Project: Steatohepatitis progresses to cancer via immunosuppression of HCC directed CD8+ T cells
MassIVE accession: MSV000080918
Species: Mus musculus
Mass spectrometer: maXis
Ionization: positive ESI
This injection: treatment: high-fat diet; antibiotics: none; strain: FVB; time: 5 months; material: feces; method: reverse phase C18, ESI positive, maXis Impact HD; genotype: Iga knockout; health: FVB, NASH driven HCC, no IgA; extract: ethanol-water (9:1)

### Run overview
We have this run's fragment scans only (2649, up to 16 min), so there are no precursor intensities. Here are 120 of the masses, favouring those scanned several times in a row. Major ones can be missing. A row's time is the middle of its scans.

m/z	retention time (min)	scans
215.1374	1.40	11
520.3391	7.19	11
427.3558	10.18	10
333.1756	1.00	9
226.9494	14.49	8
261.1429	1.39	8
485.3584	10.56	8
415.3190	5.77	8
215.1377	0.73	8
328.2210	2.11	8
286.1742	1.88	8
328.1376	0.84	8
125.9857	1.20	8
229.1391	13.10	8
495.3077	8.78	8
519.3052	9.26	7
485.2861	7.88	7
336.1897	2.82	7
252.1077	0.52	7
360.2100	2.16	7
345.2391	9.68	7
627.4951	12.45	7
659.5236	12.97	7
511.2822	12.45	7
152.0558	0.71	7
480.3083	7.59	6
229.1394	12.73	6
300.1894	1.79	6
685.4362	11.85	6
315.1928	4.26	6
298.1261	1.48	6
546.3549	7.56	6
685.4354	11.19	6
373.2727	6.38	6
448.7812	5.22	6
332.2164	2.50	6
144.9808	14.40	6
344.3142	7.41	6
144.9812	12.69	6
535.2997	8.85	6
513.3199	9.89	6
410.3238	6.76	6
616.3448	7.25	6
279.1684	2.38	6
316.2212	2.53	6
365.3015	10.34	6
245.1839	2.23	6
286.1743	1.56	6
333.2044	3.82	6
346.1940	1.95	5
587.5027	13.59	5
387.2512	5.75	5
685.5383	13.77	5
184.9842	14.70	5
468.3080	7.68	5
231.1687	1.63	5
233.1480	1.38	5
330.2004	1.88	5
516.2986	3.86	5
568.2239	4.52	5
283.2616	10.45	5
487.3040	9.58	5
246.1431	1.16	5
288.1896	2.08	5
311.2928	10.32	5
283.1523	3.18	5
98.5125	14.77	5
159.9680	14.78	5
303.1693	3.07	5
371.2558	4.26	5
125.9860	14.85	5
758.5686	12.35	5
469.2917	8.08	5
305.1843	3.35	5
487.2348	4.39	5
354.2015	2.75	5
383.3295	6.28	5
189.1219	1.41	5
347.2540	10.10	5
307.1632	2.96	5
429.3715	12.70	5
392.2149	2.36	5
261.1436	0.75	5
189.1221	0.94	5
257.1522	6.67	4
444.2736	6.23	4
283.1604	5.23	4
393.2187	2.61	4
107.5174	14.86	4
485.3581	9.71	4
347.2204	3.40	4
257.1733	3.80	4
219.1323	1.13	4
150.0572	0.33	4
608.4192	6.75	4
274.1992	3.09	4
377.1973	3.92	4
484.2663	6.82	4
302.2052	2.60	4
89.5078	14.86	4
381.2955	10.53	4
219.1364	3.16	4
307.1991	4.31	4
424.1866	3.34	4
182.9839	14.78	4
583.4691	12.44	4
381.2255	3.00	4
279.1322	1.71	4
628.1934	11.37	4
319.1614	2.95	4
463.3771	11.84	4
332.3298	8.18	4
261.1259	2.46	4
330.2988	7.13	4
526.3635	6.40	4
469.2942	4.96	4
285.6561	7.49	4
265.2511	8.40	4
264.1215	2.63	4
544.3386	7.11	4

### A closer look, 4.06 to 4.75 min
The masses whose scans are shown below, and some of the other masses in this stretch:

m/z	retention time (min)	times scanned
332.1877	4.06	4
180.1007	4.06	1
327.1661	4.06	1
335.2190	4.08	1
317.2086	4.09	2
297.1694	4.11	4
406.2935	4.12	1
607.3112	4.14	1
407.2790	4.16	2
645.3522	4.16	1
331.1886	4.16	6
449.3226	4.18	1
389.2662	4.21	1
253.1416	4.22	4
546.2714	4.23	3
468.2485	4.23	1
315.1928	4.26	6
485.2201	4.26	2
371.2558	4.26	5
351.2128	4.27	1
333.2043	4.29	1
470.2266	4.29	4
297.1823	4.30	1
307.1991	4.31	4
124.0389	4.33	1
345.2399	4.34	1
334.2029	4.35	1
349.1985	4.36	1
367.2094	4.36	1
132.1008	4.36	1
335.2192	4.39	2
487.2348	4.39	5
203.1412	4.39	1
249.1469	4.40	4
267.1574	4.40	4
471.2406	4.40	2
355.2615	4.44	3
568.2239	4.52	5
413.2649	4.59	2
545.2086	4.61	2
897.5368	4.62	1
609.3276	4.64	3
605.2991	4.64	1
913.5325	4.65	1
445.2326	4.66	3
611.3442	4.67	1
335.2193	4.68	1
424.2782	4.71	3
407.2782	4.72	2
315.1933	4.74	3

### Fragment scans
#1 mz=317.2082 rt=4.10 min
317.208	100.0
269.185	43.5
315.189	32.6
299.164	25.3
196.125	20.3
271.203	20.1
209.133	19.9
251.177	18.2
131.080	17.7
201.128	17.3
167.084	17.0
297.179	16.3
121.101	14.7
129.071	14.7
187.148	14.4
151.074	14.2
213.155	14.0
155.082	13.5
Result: Ion C20H29O3+, likely [M+H]+ of C20H28O3; structure open.

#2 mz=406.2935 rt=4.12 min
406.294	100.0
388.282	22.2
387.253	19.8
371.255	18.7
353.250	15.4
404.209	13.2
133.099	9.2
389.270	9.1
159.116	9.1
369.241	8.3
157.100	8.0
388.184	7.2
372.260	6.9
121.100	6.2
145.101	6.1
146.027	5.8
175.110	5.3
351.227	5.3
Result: Composition C24H40NO4+; not identified further.
Annotated peaks:
121.100 = C9H13+
133.099 = C10H13+
145.101 = C11H13+
157.100 = C12H13+
159.116 = C12H15+
175.110 = C12H15O+
371.255 = C24H35O3+ (loss of H2O + NH3)
388.282 = C24H38NO3+ (loss of H2O)
389.270 = C24H37O4+ (loss of NH3)
406.294 = C24H40NO4+ (precursor)
Candidates, with the chance of each:
3,12-Diketocholanic acid, CC(CCC(=O)O)C1CCC2C3CCC4CC(=O)CCC4(C)C3CC(=O)C12C as [M+NH4]+, p=0.24
CC(CCC(=O)O)C1CCC2C3C(O)CC4CC(N)CCC4(C)C3CC(=O)C12C as [M+H]+, p=0.06
C=C1C(=O)OCC1C1CCC2(O)C3CCC4CC(O)CCC4(C)C3CCC12C as [M+NH4]+, p=0.05
3,7-Diketocholanic acid, CC(CCC(=O)O)C1CCC2C3C(=O)CC4CC(=O)CCC4(C)C3CCC12C as [M+NH4]+, p=0.04
something else, p=0.61

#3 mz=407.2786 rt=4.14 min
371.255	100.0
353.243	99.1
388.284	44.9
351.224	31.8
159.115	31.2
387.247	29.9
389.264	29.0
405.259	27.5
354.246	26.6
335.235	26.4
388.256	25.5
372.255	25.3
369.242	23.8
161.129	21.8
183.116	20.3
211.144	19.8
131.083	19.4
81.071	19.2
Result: Composition C24H39O5+; not identified further.

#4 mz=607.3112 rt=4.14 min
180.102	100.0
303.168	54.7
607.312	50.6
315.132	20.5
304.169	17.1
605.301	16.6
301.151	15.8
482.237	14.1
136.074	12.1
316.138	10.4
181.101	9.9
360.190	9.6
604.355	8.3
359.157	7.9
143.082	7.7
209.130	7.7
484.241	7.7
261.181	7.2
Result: Ion formula probably C33H43N4O7+. A better scan would help confirm this.
Annotated peaks:
143.082 = C6H11N2O2+
180.102 = C10H14NO2+
181.101 = C14H13+
209.130 = C16H17+
316.138 = C14H22NO7+
482.237 = C30H32N3O3+
607.312 = C33H43N4O7+ (precursor)

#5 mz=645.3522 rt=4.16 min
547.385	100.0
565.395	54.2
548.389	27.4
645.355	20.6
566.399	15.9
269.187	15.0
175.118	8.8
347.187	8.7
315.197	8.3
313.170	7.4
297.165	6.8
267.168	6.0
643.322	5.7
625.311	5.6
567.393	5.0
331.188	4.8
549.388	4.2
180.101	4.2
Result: Ion C30H53N4O9S+, likely [M+H]+ of C30H52N4O9S; structure open.
Annotated peaks:
175.118 = C6H15N4O2+
180.101 = C10H14NO2+
547.385 = C30H51N4O5+ (loss of H2O4S)
565.395 = C30H53N4O6+ (loss of SO3)
645.355 = C30H53N4O9S+ (precursor)
Candidates for C30H52N4O9S [M+H]+, with the chance of each:
CC(CCC(=O)NC(CCCN=C(N)N)C(=O)O)C1CCC2C3C(O)CC4CC(OS(=O)(=O)O)CCC4(C)C3CC(O)C12C (in silico), p=0.07
CC(CCC(=O)NC(CCCN=C(N)N)C(=O)O)C1CCC2C3C(OS(=O)(=O)O)CC4CC(O)CCC4(C)C3CC(O)C12C (in silico), p=0.04
something else, p=0.89

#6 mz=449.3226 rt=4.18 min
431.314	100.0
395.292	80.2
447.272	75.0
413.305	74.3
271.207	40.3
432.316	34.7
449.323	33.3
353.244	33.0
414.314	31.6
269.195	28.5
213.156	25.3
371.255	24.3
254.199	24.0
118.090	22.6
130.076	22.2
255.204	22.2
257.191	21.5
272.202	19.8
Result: Ion formula probably C27H45O5+.

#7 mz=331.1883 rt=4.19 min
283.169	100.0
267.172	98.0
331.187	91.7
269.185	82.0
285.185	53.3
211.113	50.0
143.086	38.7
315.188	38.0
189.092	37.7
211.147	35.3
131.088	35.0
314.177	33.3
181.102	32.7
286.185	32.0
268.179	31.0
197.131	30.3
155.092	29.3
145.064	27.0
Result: Composition C20H27O4+; not identified further.
Annotated peaks:
143.086 = C11H11+ (loss of C9H16O4)
145.064 = C10H9O+ (loss of C10H18O3)
181.102 = C14H13+ (loss of C6H14O4)
189.092 = C12H13O2+ (loss of C8H14O2)
197.131 = C15H17+ (loss of C5H10O4)
211.113 = C15H15O+ (loss of C5H12O3)
211.147 = C16H19+ (loss of C4H8O4)
267.172 = C19H23O+ (loss of CH2O2 + H2O)
283.169 = C19H23O2+ (loss of CH4O2)
285.185 = C19H25O2+ (loss of CH2O2)
331.187 = C20H27O4+ (precursor)

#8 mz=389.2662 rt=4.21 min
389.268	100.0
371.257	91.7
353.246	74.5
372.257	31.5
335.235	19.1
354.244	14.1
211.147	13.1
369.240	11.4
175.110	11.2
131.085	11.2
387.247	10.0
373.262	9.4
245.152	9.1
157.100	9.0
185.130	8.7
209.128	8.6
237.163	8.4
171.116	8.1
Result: Composition C24H37O4+; not identified further. Likely class: Steroids and steroid derivatives.
Annotated peaks:
131.085 = C10H11+
157.100 = C12H13+
171.116 = C13H15+
175.110 = C12H15O+
185.130 = C14H17+
211.147 = C16H19+ (loss of C8H18O4)
245.152 = C16H21O2+ (loss of C8H16O2)
335.235 = C24H31O+ (loss of 3 H2O)
353.246 = C24H33O2+ (loss of 2 H2O)
371.257 = C24H35O3+ (loss of H2O)
389.268 = C24H37O4+ (precursor)
Candidates, with the chance of each:
3beta-Hydroxy-11-oxo-5beta-chol-8-en-24-oic Acid, CC(CCC(=O)O)C1CCC2C3=C(C(=O)CC21C)C1(C)CCC(O)CC1CC3 as [M+H]+, p=0.04
3,12-Diketocholanic acid, CC(CCC(=O)O)C1CCC2C3CCC4CC(=O)CCC4(C)C3CC(=O)C12C as [M+H]+, p=0.04
3beta,7alpha,12alpha-Trihydroxychol-5-en-24-oic Acid, CC(CCC(=O)O)C1CCC2C3C(O)C=C4CC(O)CCC4(C)C3CC(O)C12C as [M+H-H2O]+, p=0.03
something else, p=0.89

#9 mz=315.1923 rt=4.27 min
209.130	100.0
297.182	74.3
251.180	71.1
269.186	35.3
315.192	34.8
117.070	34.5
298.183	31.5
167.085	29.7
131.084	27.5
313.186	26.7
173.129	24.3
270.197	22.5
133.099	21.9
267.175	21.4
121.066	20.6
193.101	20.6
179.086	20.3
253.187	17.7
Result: Composition C20H27O3+; not identified further.
Annotated peaks:
117.070 = C9H9+ (loss of C11H18O3)
131.084 = C10H11+ (loss of C10H16O3)
133.099 = C10H13+ (loss of C10H14O3)
167.085 = C13H11+ (loss of C7H16O3)
209.130 = C16H17+ (loss of C4H10O3)
251.180 = C19H23+ (loss of CH2O2 + H2O)
267.175 = C19H23O+ (loss of CH4O2)
269.186 = C19H25O+ (loss of CH2O2)
297.182 = C20H25O2+ (loss of H2O)

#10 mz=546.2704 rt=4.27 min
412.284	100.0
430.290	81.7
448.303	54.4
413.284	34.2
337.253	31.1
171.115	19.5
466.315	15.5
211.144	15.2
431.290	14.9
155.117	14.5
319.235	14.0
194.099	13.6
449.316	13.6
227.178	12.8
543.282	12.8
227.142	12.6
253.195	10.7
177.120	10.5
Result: Ion formula probably C26H44NO9S+. Likely class: Steroids and steroid derivatives.
Annotated peaks:
171.115 = C13H15+
227.142 = C16H19O+
227.178 = C17H23+
413.284 = C23H41O6+ (loss of C3H3NO3S)
448.303 = C26H42NO5+ (loss of H2O4S)
466.315 = C26H44NO6+ (loss of SO3)
Candidates for C26H43NO9S [M+H]+, with the chance of each:
CC(CCC(=O)NCC(=O)O)C1CCC2C3C(OS(=O)(=O)O)CC4CC(O)CCC4(C)C3CC(O)C12C, p=0.15
CC(CCC(=O)NCC(=O)O)C1CCC2C3C(O)CC4CC(OS(=O)(=O)O)CCC4(C)C3CC(O)C12C, p=0.08
Cholane glycine derivative, CC(CCC(=O)NCC(=O)O)C1CCC2C3C(O)CC4CC(O)CCC4(C)C3CC(OS(=O)(=O)O)C12C, p=0.03
something else, p=0.74

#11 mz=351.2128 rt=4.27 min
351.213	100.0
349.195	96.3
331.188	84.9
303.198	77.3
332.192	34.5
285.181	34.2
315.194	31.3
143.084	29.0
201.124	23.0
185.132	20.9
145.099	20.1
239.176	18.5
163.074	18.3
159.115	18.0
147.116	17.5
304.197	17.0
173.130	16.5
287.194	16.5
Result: Composition C20H31O5+; not identified further. A better scan would help confirm this.
Annotated peaks:
143.084 = C11H11+
147.116 = C11H15+
159.115 = C12H15+ (loss of C8H16O5)
163.074 = C10H11O2+ (loss of C10H20O3)
173.130 = C13H17+ (loss of C7H14O5)
185.132 = C14H17+ (loss of C6H14O5)
201.124 = C14H17O+ (loss of C6H14O4)
239.176 = C18H23+
285.181 = C19H25O2+
303.198 = C19H27O3+ (loss of CH4O2)
315.194 = C20H27O3+ (loss of 2 H2O)
351.213 = C20H31O5+ (precursor)

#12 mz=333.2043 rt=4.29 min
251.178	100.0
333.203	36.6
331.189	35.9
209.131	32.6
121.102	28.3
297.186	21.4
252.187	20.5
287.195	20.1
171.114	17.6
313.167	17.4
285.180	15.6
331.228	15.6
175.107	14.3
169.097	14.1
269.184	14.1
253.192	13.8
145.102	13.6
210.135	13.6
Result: Ion C20H29O4+, likely [M+H]+ of C20H28O4; structure open.

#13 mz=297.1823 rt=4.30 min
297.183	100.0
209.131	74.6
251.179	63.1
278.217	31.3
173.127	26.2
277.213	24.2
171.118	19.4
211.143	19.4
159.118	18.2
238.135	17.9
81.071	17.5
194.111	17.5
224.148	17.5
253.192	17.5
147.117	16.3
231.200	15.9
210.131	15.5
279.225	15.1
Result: Ion formula probably C20H25O2+. Much of the strong signal is not assigned to this ion.

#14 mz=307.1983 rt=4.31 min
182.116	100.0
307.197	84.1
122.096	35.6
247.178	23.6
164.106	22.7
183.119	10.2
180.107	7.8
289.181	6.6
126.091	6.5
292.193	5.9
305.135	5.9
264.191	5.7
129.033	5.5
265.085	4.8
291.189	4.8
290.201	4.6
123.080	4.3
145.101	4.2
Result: Ion C17H27N2O3+, likely [M+H]+ of C17H26N2O3; structure open.
Annotated peaks:
122.096 = C8H12N+ (loss of C9H15NO3)
123.080 = C8H11O+ (loss of C9H16N2O2)
126.091 = C7H12NO+ (loss of C10H15NO2)
129.033 = C9H5O+
145.101 = C11H13+ (loss of C6H14N2O3)
164.106 = C10H14NO+ (loss of C7H13NO2)
182.116 = C10H16NO2+ (loss of C7H11NO)
247.178 = C15H23N2O+ (loss of C2H4O2)
307.197 = C17H27N2O3+ (precursor)

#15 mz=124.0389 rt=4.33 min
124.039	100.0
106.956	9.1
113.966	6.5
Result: Composition C6H6NO2+; not identified further. A better scan would help confirm this.

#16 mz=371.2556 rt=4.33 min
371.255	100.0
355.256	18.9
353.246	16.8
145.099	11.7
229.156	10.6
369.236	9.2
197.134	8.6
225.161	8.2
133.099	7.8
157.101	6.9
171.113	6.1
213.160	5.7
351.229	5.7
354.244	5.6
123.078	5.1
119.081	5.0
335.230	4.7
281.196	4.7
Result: Composition C24H35O3+; not identified further.

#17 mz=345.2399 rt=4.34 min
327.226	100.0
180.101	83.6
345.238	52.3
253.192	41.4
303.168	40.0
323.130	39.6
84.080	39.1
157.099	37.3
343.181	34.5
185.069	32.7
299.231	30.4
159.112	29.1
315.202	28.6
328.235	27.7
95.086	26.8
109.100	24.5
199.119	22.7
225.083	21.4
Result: By mass alone: 95.086 C7H11+, 84.080 C5H10N+. Possible markers: 84.080 (lysine or pipecolate immonium). Candidate ion formulas, none certain: C17H33N2O5+, score 0.50. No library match.

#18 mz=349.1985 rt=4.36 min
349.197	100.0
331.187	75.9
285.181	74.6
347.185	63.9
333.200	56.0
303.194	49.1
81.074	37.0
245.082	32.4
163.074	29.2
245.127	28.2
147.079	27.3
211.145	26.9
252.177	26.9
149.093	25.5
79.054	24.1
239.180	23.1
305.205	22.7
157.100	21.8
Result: Composition C20H29O5+; not identified further.

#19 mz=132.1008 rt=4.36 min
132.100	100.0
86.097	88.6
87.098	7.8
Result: Ion C6H14NO2+, likely [M+H]+ of C6H13NO2; structure open. Likely class: Carboxylic acids and derivatives.
Annotated peaks:
86.097 = C5H12N+ (loss of CH2O2)
132.100 = C6H14NO2+ (precursor)
Candidates for C6H13NO2 [M+H]+, with the chance of each:
Leucine, CC(C)CC(N)C(=O)O, p=0.28
Isoleucine, CCC(C)C(N)C(=O)O, p=0.08
something else, p=0.64

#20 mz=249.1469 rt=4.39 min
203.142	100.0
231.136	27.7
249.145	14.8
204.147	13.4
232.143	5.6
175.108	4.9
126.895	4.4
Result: Composition C15H21O3+; not identified further.
Annotated peaks:
203.142 = C14H19O+ (loss of CH2O2)
231.136 = C15H19O2+ (loss of H2O)
249.145 = C15H21O3+ (precursor)

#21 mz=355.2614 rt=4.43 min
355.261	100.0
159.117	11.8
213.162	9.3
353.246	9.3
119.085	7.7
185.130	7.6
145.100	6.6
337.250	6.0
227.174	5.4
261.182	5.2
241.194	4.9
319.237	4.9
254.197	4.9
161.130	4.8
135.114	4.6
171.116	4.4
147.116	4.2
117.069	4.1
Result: Composition C24H35O2+; not identified further. Likely class: Steroids and steroid derivatives. Possibly formed in the source.
Annotated peaks:
117.069 = C9H9+
119.085 = C9H11+
145.100 = C11H13+
147.116 = C11H15+
159.117 = C12H15+ (loss of C12H20O2)
161.130 = C12H17+ (loss of C12H18O2)
171.116 = C13H15+ (loss of C11H20O2)
185.130 = C14H17+ (loss of C10H18O2)
213.162 = C16H21+ (loss of C8H14O2)
241.194 = C18H25+ (loss of C6H10O2)
261.182 = C17H25O2+ (loss of C7H10)
337.250 = C24H33O+ (loss of H2O)
355.261 = C24H35O2+ (precursor)

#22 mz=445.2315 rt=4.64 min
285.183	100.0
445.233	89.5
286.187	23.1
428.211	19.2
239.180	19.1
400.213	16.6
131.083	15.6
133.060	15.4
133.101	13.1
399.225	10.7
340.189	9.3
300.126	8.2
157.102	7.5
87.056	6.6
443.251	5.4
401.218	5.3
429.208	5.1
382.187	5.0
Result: Ion C24H38KO5+, likely [M+K]+ of C24H38O5; structure open. Another ion of the same compound would help confirm this.
Annotated peaks:
133.101 = C10H13+
157.102 = C12H13+
239.180 = C18H23+
399.225 = C23H36KO3+ (loss of CH2O2)
445.233 = C24H38KO5+ (precursor)

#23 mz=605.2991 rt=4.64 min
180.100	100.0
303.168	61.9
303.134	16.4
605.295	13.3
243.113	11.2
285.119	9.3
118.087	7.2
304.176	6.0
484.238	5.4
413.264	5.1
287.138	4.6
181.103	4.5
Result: Ion formula probably C33H41N4O7+. A better scan would help confirm this.
Annotated peaks:
118.087 = C5H12NO2+
243.113 = C14H15N2O2+
287.138 = C16H19N2O3+
484.238 = C26H34N3O6+ (loss of C7H7NO)
605.295 = C33H41N4O7+ (precursor)

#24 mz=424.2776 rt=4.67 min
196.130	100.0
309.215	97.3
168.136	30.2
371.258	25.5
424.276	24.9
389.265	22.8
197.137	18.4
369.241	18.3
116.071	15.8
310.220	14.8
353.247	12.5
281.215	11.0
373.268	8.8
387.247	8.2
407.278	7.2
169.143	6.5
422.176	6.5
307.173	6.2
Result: Ion C22H38N3O5+, likely [M+H]+ of C22H37N3O5; structure open.
Annotated peaks:
116.071 = C5H10NO2+
168.136 = C10H18NO+
309.215 = C17H29N2O3+ (loss of C5H9NO2)
424.276 = C22H38N3O5+ (precursor)

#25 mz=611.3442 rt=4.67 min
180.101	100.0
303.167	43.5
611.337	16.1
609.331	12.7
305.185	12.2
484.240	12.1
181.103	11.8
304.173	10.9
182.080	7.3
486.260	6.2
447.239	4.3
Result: Ion C33H47N4O7+, likely [M+H]+ of C33H46N4O7; structure open. Likely class: Tetrapyrroles and derivatives.
Annotated peaks:
180.101 = C10H14NO2+
182.080 = C9H12NO3+
305.185 = C17H25N2O3+
611.337 = C33H47N4O7+ (precursor)

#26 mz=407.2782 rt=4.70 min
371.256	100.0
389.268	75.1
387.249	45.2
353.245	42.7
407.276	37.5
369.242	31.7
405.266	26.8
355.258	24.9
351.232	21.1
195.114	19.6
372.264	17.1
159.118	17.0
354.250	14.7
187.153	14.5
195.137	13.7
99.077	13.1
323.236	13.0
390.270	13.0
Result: Comes out with scan 22, and the two masses fit one molecule, C24H38O5, as [M+K]+ there and [M+H]+ here. So this ion is probably C24H39O5+.
Annotated peaks:
159.118 = C12H15+
195.114 = C15H15+
195.137 = C12H19O2+
323.236 = C23H31O+
353.245 = C24H33O2+ (loss of 3 H2O)
371.256 = C24H35O3+ (loss of 2 H2O)
389.268 = C24H37O4+ (loss of H2O)
407.276 = C24H39O5+ (precursor)

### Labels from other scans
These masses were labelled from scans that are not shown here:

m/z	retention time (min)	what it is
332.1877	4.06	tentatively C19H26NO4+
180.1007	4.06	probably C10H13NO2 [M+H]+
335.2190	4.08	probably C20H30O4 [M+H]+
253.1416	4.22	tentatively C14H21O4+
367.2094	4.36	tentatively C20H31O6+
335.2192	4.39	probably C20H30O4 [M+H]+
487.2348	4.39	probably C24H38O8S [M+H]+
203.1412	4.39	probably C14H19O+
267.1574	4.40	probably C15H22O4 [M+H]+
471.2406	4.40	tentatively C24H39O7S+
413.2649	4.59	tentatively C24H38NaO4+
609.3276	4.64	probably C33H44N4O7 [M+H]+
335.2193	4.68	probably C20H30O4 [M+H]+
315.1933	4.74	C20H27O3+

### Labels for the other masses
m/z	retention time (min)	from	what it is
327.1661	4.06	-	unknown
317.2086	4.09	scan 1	probably C20H28O3 [M+H]+
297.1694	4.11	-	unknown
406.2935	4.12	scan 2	C24H40NO4+
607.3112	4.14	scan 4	tentatively C33H43N4O7+
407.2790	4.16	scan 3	probably C24H39O5+
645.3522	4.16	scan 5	probably C30H52N4O9S [M+H]+
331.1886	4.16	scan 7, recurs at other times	C20H27O4+ (perhaps background, or a peak's tail)
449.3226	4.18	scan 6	tentatively C27H45O5+
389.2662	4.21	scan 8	C24H37O4+
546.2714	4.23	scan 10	tentatively C26H44NO9S+
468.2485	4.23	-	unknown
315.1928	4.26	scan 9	C20H27O3+
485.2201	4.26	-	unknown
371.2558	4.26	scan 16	probably C24H35O3+
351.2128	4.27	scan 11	probably C20H31O5+
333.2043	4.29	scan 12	probably C20H28O4 [M+H]+
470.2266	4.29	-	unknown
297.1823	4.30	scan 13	tentatively C20H25O2+ (the spectrum may be mixed)
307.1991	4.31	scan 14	probably C17H26N2O3 [M+H]+
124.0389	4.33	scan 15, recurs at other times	probably C6H6NO2+ (perhaps background, or a peak's tail)
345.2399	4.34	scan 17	unknown
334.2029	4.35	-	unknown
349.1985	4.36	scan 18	probably C20H29O5+
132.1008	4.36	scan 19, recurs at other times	probably C6H13NO2 [M+H]+ (perhaps background, or a peak's tail)
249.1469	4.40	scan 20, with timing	probably [M+H-H2O]+ of the molecule that gives 267.1574 (C15H22O4)
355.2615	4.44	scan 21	C24H35O2+
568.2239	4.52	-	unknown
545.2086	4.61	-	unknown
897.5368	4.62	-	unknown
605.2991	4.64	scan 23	tentatively C33H41N4O7+
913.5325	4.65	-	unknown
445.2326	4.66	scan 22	probably C24H38O5 [M+K]+
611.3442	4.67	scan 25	probably C33H46N4O7 [M+H]+
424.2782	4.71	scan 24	probably C22H37N3O5 [M+H]+
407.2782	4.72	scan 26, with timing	probably [M+H]+ of the molecule that gives 445.2326 (C24H38O5)

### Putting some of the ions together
- At 4.40 min, 2 masses probably come from one molecule, C15H22O4: 267.1574 [M+H]+ and 249.1469 [M+H-H2O]+.
- At 4.66 min, 2 masses probably come from one molecule, C24H38O5: 445.2326 [M+K]+ and 407.2782 [M+H]+.